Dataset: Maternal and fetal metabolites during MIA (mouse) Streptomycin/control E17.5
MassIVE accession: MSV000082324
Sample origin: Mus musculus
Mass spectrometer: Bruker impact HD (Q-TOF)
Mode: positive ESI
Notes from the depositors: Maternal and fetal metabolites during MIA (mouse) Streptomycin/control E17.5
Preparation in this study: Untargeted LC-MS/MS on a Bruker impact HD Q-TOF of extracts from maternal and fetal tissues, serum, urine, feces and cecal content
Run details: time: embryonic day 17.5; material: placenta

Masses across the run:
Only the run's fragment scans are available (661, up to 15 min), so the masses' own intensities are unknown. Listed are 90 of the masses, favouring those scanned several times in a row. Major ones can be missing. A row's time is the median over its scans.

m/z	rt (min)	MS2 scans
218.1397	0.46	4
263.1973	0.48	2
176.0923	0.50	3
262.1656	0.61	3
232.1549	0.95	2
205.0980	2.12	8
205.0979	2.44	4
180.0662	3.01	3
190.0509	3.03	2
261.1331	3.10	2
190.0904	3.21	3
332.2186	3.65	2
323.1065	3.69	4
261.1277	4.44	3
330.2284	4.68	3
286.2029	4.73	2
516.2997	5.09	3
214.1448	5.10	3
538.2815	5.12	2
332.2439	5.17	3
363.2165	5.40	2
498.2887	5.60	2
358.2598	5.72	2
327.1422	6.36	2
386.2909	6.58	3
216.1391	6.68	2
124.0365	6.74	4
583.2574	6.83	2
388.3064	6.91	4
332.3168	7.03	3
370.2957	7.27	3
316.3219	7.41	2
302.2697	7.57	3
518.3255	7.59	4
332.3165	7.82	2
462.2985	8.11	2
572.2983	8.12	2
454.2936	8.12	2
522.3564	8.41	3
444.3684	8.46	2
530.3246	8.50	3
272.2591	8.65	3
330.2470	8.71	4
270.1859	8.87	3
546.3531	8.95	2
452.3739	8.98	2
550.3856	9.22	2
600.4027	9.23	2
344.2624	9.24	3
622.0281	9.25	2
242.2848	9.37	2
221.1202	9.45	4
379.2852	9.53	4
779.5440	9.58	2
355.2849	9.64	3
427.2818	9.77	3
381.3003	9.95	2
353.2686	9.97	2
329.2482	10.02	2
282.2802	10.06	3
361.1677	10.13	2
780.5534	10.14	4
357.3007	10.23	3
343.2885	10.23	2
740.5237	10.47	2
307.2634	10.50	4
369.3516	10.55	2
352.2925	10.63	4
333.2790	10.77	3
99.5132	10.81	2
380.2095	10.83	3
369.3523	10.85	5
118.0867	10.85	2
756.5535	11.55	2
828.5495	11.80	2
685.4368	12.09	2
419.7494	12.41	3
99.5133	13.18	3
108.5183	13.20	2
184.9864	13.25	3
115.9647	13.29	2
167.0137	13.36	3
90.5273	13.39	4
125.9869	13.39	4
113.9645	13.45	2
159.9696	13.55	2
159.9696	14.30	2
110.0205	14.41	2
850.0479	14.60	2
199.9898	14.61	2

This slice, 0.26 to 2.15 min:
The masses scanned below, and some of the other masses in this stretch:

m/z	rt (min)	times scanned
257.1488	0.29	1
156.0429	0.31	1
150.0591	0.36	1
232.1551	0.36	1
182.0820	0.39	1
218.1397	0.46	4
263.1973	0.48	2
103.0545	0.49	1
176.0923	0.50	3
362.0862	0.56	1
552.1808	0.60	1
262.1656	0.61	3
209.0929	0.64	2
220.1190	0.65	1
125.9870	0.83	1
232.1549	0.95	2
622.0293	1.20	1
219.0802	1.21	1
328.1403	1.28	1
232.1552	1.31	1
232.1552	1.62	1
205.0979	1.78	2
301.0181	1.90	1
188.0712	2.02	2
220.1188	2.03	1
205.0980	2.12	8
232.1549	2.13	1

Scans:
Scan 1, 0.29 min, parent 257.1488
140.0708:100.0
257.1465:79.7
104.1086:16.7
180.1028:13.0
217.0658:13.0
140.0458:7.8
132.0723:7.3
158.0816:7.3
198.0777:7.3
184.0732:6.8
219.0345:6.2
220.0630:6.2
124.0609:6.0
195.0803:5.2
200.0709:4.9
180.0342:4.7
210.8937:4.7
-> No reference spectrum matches. No formula scored well. Fragments with one fitting formula: 158.0816 C7H12NO3+.

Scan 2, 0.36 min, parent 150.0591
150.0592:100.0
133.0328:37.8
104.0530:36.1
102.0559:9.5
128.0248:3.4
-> Fragments: 133.0328 C5H9O2S+, 104.0530 C4H10NS+, 102.0559 C4H8NO2+. C5H11NO2S, seen as [M+H]+; assigned to Methionine, CSCCC(N)C(=O)O. Likely class: Carboxylic acids and derivatives.
Possible structures for C5H11NO2S [M+H]+ (probability): Methionine, CSCCC(N)C(=O)O: 90%; other: 10%

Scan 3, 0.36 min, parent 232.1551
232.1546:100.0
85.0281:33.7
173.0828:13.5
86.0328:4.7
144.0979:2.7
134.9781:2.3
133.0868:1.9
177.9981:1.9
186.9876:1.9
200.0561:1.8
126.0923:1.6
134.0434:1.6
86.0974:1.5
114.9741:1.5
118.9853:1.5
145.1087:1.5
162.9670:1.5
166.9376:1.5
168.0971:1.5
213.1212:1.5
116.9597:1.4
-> Fragments: 133.0868 C6H13O3+, 126.0923 C7H12NO+, 86.0974 C5H12N+, 85.0281 C4H5O2+. The ion is C11H22NO4+.

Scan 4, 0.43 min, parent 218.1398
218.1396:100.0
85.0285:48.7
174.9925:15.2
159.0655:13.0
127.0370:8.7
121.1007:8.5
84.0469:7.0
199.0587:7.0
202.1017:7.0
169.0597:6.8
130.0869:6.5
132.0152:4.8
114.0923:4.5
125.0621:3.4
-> Assigned ions: 159.0655 C7H11O4+, 85.0285 C4H5O2+. Tentative composition C10H20NO4+.

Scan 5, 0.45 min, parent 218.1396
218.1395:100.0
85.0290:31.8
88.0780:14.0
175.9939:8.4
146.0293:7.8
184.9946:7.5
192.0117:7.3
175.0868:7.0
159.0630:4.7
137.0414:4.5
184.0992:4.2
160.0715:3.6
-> The ion is C10H20NO4+.

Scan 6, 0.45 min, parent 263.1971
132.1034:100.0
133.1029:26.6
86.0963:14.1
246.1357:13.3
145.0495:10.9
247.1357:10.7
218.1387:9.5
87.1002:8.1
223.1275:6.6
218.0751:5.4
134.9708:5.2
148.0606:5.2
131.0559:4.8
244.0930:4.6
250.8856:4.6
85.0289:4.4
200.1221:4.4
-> Tentative composition C12H27N2O4+. This ion alone may not settle the call. Much of the strong signal is not assigned to this ion.

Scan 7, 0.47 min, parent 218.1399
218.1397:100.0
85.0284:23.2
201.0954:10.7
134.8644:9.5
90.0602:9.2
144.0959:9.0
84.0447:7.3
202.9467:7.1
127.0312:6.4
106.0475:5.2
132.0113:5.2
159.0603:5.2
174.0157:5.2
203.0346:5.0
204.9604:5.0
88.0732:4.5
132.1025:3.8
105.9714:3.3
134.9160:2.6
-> The ion is C10H20NO4+. A better scan would help confirm this.

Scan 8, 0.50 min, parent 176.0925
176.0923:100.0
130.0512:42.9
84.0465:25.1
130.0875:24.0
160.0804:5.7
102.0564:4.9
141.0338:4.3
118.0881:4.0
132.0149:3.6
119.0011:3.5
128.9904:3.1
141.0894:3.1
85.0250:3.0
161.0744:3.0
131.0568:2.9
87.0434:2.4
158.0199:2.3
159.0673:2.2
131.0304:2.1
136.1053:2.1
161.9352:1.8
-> The ion is C7H14NO4+. A better scan would help confirm this.

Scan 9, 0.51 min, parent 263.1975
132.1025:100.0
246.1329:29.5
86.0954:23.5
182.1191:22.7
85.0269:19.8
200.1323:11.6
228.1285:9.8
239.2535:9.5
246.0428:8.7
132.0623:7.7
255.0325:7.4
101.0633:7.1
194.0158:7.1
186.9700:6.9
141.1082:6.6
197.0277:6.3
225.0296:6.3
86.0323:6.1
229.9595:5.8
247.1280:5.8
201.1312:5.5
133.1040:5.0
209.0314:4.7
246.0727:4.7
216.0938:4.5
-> Tentative composition C12H27N2O4+. A better scan would help confirm this.

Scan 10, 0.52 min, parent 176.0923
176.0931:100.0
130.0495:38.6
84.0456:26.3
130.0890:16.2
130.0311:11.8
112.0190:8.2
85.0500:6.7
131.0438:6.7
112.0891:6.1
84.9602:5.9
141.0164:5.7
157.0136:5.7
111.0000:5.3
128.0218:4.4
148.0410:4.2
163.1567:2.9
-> Ion C7H14NO4+, likely [M+H]+ of C7H13NO4; structure open.

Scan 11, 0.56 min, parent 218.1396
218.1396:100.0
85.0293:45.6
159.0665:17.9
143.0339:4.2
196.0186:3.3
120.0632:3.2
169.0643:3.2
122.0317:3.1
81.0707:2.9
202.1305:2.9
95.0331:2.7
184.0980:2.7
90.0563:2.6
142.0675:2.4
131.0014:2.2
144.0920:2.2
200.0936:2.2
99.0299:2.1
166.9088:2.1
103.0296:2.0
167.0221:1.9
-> Peaks explained: 159.0665 C7H11O4+, 85.0293 C4H5O2+. The ion is C10H20NO4+.

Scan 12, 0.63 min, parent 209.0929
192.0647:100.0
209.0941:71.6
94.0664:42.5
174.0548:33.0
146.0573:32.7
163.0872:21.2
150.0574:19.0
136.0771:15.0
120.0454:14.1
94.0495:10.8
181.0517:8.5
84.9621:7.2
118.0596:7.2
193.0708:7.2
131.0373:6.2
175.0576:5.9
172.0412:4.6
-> The ion is C10H13N2O3+. A better scan would help confirm this.

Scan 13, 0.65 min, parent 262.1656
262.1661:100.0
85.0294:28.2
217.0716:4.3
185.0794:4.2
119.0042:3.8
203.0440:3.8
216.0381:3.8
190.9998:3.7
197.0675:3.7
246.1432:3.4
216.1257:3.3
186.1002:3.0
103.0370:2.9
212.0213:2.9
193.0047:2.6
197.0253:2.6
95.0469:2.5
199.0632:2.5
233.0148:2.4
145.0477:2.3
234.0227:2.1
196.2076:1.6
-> Tentative composition C12H24NO5+. A better scan would help confirm this.

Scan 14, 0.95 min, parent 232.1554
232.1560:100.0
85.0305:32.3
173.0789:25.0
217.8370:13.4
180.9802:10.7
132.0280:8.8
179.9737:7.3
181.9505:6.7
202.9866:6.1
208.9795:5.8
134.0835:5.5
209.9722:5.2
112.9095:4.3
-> The ion is C11H22NO4+. A better scan would help confirm this.

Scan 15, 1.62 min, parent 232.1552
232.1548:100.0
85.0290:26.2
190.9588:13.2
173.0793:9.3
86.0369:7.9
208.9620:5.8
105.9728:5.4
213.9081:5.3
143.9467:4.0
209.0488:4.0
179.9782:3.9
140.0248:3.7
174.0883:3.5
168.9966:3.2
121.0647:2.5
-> Assigned ions: 121.0647 C8H9O+, 85.0290 C4H5O2+. The ion is C11H22NO4+.

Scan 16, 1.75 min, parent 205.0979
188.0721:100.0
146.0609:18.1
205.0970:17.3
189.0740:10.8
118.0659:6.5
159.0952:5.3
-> Tentative composition C11H13N2O2+. A better scan would help confirm this.

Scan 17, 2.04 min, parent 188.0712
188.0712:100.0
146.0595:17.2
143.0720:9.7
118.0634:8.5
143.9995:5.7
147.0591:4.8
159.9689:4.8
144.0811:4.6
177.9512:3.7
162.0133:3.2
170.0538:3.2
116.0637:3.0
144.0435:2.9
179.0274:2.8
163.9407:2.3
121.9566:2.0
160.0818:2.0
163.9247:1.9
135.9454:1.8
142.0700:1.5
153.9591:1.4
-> Fragment formulas: 146.0595 C9H8NO+, 144.0811 C10H10N+. The ion is C11H10NO2+.

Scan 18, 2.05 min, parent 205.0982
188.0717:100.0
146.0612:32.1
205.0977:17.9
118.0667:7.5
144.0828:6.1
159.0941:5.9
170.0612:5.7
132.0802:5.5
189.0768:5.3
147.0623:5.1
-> Tentative composition C11H13N2O2+. A better scan would help confirm this.
Possible structures for C11H12N2O2 [M+H]+ (probability): Tryptophan, NC(Cc1c[nH]c2ccccc12)C(=O)O: 42%; other: 58%

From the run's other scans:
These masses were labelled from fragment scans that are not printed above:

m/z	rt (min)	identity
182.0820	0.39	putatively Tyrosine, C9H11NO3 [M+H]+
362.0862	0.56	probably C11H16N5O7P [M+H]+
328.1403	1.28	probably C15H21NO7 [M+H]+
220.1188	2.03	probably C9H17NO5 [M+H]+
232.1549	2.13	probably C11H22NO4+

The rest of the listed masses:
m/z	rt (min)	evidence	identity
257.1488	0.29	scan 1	unlabelled
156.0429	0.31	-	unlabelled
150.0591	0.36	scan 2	Methionine, C5H11NO2S [M+H]+
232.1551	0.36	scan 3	C11H22NO4+
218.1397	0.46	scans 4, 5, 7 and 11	tentatively C10H20NO4+
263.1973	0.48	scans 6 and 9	tentatively C12H27N2O4+ (the spectrum may be mixed)
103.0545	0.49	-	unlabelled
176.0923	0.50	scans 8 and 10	probably C7H13NO4 [M+H]+
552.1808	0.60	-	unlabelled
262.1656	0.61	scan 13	tentatively C12H24NO5+
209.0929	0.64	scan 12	probably C10H13N2O3+
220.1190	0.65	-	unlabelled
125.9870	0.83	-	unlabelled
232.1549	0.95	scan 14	probably C11H22NO4+
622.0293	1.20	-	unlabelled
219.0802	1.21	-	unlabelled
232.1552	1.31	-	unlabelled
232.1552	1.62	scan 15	probably C11H22NO4+
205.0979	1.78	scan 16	tentatively C11H13N2O2+
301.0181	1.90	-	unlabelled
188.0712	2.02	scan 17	probably C11H10NO2+
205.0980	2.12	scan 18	tentatively C11H13N2O2+